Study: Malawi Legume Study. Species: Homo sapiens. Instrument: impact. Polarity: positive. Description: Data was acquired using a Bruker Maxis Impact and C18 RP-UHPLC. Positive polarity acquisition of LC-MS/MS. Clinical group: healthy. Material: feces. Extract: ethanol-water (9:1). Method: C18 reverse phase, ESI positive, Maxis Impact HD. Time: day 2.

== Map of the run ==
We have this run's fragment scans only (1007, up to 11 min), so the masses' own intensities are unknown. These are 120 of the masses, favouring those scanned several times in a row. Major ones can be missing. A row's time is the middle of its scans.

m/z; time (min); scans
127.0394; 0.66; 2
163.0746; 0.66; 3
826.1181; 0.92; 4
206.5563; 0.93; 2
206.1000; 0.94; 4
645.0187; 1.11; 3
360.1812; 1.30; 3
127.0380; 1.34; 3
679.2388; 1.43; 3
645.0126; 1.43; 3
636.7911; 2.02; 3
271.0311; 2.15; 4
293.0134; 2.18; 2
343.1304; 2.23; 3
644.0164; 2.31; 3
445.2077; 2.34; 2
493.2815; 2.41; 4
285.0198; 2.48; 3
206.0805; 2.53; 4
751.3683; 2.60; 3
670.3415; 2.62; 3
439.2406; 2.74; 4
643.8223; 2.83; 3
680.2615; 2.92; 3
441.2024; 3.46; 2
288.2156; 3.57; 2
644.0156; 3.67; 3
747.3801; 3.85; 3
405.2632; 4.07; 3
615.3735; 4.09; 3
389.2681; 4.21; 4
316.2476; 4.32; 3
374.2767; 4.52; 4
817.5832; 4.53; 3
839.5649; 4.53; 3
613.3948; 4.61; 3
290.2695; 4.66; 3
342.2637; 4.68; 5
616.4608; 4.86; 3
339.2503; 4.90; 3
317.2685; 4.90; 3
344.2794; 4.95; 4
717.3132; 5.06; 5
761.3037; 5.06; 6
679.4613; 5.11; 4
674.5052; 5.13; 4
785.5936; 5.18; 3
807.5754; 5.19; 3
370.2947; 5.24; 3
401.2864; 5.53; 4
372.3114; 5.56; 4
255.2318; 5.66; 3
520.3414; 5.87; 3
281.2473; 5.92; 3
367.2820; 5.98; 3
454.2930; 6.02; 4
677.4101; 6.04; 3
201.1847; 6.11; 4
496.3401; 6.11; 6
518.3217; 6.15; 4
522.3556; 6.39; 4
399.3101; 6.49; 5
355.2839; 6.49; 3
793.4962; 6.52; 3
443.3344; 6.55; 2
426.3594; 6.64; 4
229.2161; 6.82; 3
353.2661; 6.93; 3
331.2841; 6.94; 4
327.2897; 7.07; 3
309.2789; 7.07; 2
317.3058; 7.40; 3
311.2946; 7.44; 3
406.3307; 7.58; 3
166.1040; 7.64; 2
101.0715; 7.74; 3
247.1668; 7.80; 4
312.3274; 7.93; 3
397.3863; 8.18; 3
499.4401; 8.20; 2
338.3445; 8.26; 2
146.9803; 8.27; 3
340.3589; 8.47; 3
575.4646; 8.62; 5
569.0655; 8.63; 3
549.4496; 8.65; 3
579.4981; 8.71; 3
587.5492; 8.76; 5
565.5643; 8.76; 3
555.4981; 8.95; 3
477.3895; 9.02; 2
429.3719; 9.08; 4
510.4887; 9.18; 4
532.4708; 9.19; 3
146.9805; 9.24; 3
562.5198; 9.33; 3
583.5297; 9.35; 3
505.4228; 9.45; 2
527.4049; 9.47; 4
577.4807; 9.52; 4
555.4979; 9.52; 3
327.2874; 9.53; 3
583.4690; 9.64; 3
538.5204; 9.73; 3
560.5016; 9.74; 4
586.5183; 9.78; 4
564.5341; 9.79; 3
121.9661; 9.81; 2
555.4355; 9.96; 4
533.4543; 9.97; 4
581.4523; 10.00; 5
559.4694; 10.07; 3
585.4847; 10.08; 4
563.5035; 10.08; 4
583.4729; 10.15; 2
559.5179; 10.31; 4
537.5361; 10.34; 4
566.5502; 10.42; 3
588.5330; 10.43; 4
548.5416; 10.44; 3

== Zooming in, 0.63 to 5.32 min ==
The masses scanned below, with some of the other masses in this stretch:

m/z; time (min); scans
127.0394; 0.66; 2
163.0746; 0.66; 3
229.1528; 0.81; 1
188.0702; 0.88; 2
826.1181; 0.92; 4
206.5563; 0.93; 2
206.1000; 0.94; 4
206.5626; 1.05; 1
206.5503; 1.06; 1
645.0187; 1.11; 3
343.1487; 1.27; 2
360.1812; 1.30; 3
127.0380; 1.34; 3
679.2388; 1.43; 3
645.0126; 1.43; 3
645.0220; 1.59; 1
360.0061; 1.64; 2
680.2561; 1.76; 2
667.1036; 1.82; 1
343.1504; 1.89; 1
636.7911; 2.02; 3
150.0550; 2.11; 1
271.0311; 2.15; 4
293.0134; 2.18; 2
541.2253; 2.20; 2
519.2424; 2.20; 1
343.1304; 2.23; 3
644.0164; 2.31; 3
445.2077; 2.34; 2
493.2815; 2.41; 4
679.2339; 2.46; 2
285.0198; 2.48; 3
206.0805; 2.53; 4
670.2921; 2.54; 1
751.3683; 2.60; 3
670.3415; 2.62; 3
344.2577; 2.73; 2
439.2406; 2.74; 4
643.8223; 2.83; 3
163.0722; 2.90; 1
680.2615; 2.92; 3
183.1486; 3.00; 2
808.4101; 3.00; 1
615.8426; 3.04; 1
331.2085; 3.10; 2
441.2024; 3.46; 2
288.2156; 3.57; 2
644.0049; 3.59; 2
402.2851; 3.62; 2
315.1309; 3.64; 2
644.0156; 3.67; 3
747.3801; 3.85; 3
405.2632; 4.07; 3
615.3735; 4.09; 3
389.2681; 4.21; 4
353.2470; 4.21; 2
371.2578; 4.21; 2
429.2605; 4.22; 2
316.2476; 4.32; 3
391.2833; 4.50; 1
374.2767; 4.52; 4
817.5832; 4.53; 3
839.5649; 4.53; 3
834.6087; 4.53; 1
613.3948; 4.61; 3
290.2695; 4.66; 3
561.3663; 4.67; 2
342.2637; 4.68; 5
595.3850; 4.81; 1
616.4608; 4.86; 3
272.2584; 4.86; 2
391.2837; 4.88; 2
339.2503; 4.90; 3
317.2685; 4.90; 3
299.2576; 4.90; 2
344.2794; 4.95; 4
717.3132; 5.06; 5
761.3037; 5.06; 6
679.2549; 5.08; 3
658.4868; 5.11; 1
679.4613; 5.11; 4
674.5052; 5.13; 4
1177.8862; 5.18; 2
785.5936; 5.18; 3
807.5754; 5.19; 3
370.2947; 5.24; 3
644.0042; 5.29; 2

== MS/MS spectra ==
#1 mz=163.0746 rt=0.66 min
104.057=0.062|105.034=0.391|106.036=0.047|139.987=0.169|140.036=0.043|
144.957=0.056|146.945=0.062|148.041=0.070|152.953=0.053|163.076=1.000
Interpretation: Tentative composition C10H11O2+.

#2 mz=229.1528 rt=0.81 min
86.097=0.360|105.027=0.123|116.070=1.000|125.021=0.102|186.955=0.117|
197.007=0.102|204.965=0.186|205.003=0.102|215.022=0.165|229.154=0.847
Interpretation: Small ions: 116.070 C5H10NO2+, 86.097 C5H12N+. Possible markers: 86.097 (leucine or isoleucine immonium). No formula scored well. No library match.

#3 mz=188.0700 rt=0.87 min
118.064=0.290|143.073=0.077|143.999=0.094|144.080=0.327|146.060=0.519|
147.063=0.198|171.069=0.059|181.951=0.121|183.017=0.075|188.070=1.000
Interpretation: The ion is C11H10NO2+.
Annotated peaks: 118.064 C8H8N+ (loss of C3H2O2); 143.073 C10H9N+•; 144.080 C10H10N+ (loss of CO2); 146.060 C9H8NO+ (loss of C2H2O); 188.070 C11H10NO2+ (precursor)

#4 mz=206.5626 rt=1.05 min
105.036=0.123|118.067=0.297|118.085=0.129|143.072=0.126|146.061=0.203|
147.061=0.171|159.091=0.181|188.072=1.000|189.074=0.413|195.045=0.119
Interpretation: No formula scored well. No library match.

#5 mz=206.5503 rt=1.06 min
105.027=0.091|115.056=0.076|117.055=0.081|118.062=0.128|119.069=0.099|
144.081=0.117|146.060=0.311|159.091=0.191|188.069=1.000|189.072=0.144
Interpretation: No formula scored well. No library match.

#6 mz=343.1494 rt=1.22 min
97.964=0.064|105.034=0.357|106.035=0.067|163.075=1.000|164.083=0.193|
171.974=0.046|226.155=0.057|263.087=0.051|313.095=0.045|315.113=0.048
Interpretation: Ranked ion formulas (unconfirmed): C15H23N2O7+ 0.19. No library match.

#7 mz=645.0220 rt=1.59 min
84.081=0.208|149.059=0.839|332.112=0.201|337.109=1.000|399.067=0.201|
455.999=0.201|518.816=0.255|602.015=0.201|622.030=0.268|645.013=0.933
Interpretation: Neutral losses: HNCO to 602.015. Small ions: 84.081 C5H10N+. Possible markers: 84.081 (lysine or pipecolate immonium). No formula scored well. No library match.

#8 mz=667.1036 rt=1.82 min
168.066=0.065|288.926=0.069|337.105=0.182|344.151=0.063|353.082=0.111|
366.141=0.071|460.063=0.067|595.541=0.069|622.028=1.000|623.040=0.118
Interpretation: Small ions: 168.066 C8H10NO3+. Ranked ion formulas (unconfirmed): C20H30N4NaO16P2+ 0.13. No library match.

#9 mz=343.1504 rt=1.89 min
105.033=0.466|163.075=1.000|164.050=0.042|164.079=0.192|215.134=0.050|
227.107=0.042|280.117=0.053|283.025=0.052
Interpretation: Ranked ion formulas (unconfirmed): C15H23N2O7+ 0.14. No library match.

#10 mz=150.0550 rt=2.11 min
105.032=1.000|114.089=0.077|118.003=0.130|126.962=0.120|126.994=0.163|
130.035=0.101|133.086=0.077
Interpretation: Tentative composition C8H8NO2+. A better scan would help confirm this.

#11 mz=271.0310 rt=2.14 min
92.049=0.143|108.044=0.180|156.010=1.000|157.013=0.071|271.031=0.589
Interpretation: [M+H]+, C9H10N4O2S2, Cc1nnc(NS(=O)(=O)c2ccc(N)cc2)s1, sulfamethizole [level 2]. Compound class: Benzene and substituted derivatives.
Annotated peaks: 92.049 C6H6N+ from *c1ccc(N)cc1; 108.044 C6H6NO+; 271.031 C9H11N4O2S2+ (precursor)

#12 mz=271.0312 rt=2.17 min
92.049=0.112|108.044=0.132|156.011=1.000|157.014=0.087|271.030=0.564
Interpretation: C9H10N4O2S2, seen as [M+H]+. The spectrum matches sulfamethizole, n1nc(C)sc1NS(=O)(=O)c1ccc(N)cc1 (MSI level 2). Belongs to Benzenoids > Benzene and substituted derivatives.
Annotated peaks: 92.049 C6H6N+ from *c1ccc(N)cc1; 108.044 C6H6NO+; 156.011 C6H6NO2S+ from *S(=O)(=O)c1ccc(N)cc1; 271.030 C9H11N4O2S2+ (precursor)

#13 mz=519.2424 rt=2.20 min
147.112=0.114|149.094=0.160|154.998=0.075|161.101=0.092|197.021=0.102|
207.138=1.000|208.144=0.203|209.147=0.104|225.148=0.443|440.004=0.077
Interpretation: Small ions: 147.112 C6H15N2O2+. No formula scored well. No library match.

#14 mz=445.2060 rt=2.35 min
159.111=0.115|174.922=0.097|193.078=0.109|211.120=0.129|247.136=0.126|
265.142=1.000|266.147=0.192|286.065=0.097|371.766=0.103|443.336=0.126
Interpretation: Likely formula C21H32O10 ([M+H]+, ion C21H33O10+).
Candidates for C21H32O10 [M+H]+, with the chance of each: dihydrophaseic acid 4-O-glucoside, CC(C=CC1(O)C2(C)COC1(C)CC(OC1OC(CO)C(O)C(O)C1O)C2)=CC(=O)O (0.34); other (0.66)
Annotated peaks: 265.142 C15H21O4+

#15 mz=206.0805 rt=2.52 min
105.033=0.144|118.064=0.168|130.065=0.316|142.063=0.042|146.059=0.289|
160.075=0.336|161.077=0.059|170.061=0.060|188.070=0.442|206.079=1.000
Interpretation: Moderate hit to Indolelactic acid, O=C(O)C(O)Cc1c[nH]c2ccccc12; C11H11NO3 as [M+H]+. The formula is firmer than the structure. (Indoles and derivatives).
Annotated peaks: 118.064 C8H8N+ (loss of C3H4O3); 130.065 C9H8N+ (loss of C2H4O3); 146.059 C9H8NO+ (loss of C2H4O2); 160.075 C10H10NO+ (loss of CH2O2); 188.070 C11H10NO2+ (loss of H2O); 206.079 C11H12NO3+ (precursor)

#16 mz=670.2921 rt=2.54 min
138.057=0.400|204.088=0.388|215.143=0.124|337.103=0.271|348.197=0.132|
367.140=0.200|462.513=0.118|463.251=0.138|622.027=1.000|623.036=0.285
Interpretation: No formula scored well. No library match.

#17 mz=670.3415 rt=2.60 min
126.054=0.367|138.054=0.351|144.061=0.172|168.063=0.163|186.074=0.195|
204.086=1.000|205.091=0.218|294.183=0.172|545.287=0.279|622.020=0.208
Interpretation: Level 4: C36H41F2N9O2 | [M+H]+.
Annotated peaks: 126.054 C6H8NO2+; 138.054 C7H8NO2+; 144.061 C7H8F2N+

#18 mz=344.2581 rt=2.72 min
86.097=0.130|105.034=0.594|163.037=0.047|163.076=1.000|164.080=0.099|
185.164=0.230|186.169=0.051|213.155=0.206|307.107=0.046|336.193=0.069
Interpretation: Tentative composition C22H34NO2+. A better scan would help confirm this.
Annotated peaks: 86.097 C5H12N+; 105.034 C7H5O+; 163.076 C10H11O2+

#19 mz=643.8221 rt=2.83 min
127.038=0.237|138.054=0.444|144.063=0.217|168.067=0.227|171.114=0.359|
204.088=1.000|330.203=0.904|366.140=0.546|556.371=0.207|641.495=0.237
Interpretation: No formula scored well. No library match.

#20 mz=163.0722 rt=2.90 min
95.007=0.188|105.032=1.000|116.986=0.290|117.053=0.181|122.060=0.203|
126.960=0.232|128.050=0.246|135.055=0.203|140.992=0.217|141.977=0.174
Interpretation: No formula scored well. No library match.

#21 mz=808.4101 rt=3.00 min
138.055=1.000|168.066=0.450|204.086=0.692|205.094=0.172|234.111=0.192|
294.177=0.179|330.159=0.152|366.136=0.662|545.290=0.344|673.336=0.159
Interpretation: Tentative composition C41H62NO15+.
Annotated peaks: 138.055 C7H8NO2+; 168.066 C8H10NO3+; 204.086 C8H14NO5+; 234.111 C13H16NO3+; 673.336 C40H49O9+

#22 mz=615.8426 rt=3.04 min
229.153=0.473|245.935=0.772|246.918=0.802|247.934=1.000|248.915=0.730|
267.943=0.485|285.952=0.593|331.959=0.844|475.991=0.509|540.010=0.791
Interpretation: Reads as inorganic or metal-containing ion. A better scan would help confirm this.

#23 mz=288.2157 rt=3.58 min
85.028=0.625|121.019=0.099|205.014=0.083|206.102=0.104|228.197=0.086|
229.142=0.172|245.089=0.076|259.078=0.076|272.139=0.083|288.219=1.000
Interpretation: The ion is C15H30NO4+. Likely class: Fatty Acyls.
Annotated peaks: 85.028 C4H5O2+; 228.197 C13H26NO2+ (loss of C2H4O2); 229.142 C12H21O4+ (loss of C3H9N); 288.219 C15H30NO4+ (precursor)

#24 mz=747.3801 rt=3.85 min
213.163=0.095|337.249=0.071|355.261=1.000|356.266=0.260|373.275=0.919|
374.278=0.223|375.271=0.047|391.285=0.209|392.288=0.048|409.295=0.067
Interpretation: Likely formula C36H58O16 ([M+H]+, ion C36H59O16+). Likely class: Steroids and steroid derivatives.
Candidates for C36H58O16 [M+H]+, with the chance of each: CC(CCC(=O)O)C1CCC2C3C(O)CC4CC(OC5OC(C(=O)O)C(OC6OC(CO)C(O)C(O)C6O)C(O)C5O)CCC4(C)C3CC(O)C12C (in silico) (0.09); CC(CCC(=O)O)C1CCC2C3C(O)CC4CC(OC5OC(C(=O)O)C(O)C(OC6OC(CO)C(O)C(O)C6O)C5O)CCC4(C)C3CC(O)C12C (in silico) (0.07); other (0.84)
Annotated peaks: 213.163 C16H21+; 355.261 C24H35O2+; 373.275 C24H37O3+; 391.285 C24H39O4+; 409.295 C24H41O5+

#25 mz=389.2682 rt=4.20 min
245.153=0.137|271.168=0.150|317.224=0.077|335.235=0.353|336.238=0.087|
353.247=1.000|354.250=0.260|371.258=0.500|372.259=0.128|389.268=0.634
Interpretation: The ion is C24H37O4+. Likely class: Steroids and steroid derivatives.
Annotated peaks: 245.153 C16H21O2+; 271.168 C18H23O2+; 335.235 C24H31O+ (loss of 3 H2O); 353.247 C24H33O2+ (loss of 2 H2O); 371.258 C24H35O3+ (loss of H2O); 389.268 C24H37O4+ (precursor)

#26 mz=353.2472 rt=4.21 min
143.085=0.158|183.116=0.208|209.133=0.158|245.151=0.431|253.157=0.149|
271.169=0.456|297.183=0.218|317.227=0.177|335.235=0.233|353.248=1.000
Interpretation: The ion is C24H33O2+. Likely class: Steroids and steroid derivatives.
Annotated peaks: 143.085 C11H11+; 183.116 C14H15+; 209.133 C16H17+; 253.157 C18H21O+; 271.169 C18H23O2+ (loss of C6H10); 297.183 C20H25O2+ (loss of C4H8); 317.227 C24H29+ (loss of 2 H2O); 335.235 C24H31O+ (loss of H2O); 353.248 C24H33O2+ (precursor)

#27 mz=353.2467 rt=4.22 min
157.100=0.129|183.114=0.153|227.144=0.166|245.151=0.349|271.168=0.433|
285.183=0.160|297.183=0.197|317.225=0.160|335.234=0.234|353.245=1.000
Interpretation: The ion is C24H33O2+. Likely class: Steroids and steroid derivatives.
Annotated peaks: 157.100 C12H13+; 227.144 C16H19O+; 271.168 C18H23O2+ (loss of C6H10); 285.183 C19H25O2+ (loss of C5H8); 297.183 C20H25O2+ (loss of C4H8); 317.225 C24H29+ (loss of 2 H2O); 353.245 C24H33O2+ (precursor)

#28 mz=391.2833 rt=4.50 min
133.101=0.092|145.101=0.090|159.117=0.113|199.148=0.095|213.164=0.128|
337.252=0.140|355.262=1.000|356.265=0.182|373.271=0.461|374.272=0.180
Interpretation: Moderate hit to cholic acid, CC(CCC(=O)O)C1CCC2C3C(O)CC4CC(O)CCC4(C)C3CC(O)C12C; C24H40O5 as [M+H-H2O]+. The formula is firmer than the structure. Class: Steroids and steroid derivatives.
Annotated peaks: 133.101 C10H13+; 145.101 C11H13+; 159.117 C12H15+; 199.148 C15H19+; 213.164 C16H21+; 337.252 C24H33O+ (loss of 3 H2O); 355.262 C24H35O2+ (loss of 2 H2O); 373.271 C24H37O3+ (loss of H2O)

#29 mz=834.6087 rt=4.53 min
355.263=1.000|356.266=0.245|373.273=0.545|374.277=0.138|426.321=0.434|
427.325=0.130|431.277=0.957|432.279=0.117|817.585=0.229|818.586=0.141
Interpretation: Elutes with scan 28, and the two masses fit one molecule, C24H40O5, as [M+H-H2O]+ there and [2M+NH4]+ here. The ion is then C48H84NO10+.
Annotated peaks: 355.263 C24H35O2+; 373.273 C24H37O3+; 426.321 C24H44NO5+; 431.277 C26H39O5+; 817.585 C48H81O10+ (loss of NH3); 818.586 C48H82O10+•

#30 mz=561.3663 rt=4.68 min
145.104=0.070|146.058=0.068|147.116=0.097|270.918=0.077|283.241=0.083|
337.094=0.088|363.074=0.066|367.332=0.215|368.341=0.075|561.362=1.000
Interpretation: Small ions: 147.116 C11H15+. No formula scored well. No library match.

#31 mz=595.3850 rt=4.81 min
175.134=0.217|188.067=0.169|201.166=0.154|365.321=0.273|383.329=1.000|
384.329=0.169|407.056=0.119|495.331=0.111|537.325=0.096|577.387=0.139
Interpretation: The ion is C33H55O9+. Likely class: Steroids and steroid derivatives.
Candidates for C33H56O10 [M+H-H2O]+, with the chance of each: cholestane-3,7,12,25-tetrol-3-glucuronide, CC(CCCC(C)(C)O)C1CCC2C3C(O)CC4CC(OC5OC(C(=O)O)C(O)C(O)C5O)CCC4(C)C3CC(O)C12C (0.17); other (0.83)
Annotated peaks: 365.321 C27H41+; 383.329 C27H43O+; 495.331 C28H47O7+

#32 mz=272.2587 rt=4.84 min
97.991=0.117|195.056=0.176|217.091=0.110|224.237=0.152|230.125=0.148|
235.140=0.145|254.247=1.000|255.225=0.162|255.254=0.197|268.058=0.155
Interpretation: The ion is C16H34NO2+.
Annotated peaks: 224.237 C15H30N+ (loss of CH4O2); 254.247 C16H32NO+ (loss of H2O)

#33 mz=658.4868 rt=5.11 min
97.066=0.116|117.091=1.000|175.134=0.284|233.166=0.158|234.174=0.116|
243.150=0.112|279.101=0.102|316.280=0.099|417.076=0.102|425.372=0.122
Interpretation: Small ions: 117.091 C6H13O2+, 97.066 C6H9O+. No formula scored well. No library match.

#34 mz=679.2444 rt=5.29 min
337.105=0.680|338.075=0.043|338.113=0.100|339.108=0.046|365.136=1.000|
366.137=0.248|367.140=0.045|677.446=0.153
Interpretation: No formula scored well. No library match.

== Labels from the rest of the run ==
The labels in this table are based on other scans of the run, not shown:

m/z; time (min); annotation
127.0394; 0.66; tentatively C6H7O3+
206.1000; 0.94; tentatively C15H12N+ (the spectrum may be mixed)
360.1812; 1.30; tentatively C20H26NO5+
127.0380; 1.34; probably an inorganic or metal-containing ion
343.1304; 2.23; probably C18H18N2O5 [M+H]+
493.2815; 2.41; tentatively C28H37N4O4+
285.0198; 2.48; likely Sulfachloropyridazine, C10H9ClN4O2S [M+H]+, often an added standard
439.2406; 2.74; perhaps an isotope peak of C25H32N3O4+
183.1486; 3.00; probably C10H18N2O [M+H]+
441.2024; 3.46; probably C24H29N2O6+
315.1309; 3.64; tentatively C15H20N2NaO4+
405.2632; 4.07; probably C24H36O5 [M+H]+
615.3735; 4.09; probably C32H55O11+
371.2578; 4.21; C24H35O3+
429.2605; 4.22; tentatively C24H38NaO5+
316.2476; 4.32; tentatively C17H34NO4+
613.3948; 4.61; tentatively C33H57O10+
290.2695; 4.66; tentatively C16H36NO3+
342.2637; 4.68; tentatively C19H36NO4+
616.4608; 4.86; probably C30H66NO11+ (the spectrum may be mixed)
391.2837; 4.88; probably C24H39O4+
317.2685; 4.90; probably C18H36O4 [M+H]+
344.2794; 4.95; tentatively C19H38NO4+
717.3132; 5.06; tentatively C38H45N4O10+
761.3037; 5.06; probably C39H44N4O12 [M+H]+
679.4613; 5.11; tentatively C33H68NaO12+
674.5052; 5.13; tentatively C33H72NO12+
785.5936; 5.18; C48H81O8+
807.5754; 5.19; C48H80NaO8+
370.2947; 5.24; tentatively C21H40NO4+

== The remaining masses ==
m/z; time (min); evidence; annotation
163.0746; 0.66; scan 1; tentatively C10H11O2+
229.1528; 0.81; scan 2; unassigned
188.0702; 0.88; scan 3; C11H10NO2+
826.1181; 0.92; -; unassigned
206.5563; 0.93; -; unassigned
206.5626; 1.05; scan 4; unassigned
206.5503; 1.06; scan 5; unassigned
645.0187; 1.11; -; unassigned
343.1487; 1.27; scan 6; unassigned
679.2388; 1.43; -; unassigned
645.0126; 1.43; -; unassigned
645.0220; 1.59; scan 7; unassigned
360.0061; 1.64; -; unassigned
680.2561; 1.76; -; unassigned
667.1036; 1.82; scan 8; unassigned
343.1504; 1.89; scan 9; unassigned
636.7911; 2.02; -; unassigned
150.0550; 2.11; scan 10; tentatively C8H8NO2+
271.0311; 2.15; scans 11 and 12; putatively sulfamethizole, C9H10N4O2S2 [M+H]+, often an added standard
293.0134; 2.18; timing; probably [M+Na]+ of the molecule that gives 271.0311 (putatively sulfamethizole), often an added standard
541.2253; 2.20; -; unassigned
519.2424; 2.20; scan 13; unassigned
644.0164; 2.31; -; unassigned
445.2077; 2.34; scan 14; probably C21H32O10 [M+H]+
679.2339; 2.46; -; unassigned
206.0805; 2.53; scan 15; tentatively Indolelactic acid or an isomer, C11H11NO3 [M+H]+
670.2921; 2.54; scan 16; unassigned
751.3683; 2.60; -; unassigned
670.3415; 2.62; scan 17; probably C36H41F2N9O2 [M+H]+
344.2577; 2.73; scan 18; tentatively C22H34NO2+
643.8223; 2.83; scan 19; unassigned
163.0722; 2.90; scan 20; unassigned
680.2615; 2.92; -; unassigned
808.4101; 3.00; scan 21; tentatively C41H62NO15+
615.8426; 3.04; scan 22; probably an inorganic or metal-containing ion
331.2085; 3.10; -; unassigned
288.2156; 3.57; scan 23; C15H30NO4+
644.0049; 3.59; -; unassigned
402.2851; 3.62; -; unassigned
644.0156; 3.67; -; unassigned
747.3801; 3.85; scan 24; probably C36H58O16 [M+H]+
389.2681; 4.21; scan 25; C24H37O4+
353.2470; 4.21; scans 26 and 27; C24H33O2+
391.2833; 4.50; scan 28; tentatively cholic acid or an isomer, C24H40O5 [M+H-H2O]+
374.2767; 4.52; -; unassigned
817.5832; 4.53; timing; probably [2M+H]+ of the molecule that gives 391.2833 (tentatively cholic acid or an isomer)
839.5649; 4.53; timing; probably [2M+Na]+ of the molecule that gives 391.2833 (tentatively cholic acid or an isomer)
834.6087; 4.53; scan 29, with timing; probably [2M+NH4]+ of the molecule that gives 391.2833 (tentatively cholic acid or an isomer)
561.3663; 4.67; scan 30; unassigned
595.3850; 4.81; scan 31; C33H55O9+
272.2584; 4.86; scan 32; C16H34NO2+
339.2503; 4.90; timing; probably [M+Na]+ of the molecule that gives 317.2685 (C18H36O4)
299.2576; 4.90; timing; probably [M+H-H2O]+ of the molecule that gives 317.2685 (C18H36O4)
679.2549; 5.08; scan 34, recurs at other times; unassigned (perhaps background, or a peak's tail)
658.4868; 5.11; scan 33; unassigned
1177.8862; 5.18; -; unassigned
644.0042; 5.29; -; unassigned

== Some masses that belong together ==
- At 2.15 min, 2 masses probably come from one molecule, putatively sulfamethizole (C9H10N4O2S2), often an added standard: 271.0311 [M+H]+ and 293.0134 [M+Na]+.
- At 4.50 min, 4 masses probably come from one molecule, tentatively cholic acid or an isomer (C24H40O5): 391.2833 [M+H-H2O]+, 817.5832 [2M+H]+, 839.5649 [2M+Na]+ and 834.6087 [2M+NH4]+.
- At 4.90 min, 3 masses probably come from one molecule, C18H36O4: 317.2685 [M+H]+, 339.2503 [M+Na]+ and 299.2576 [M+H-H2O]+.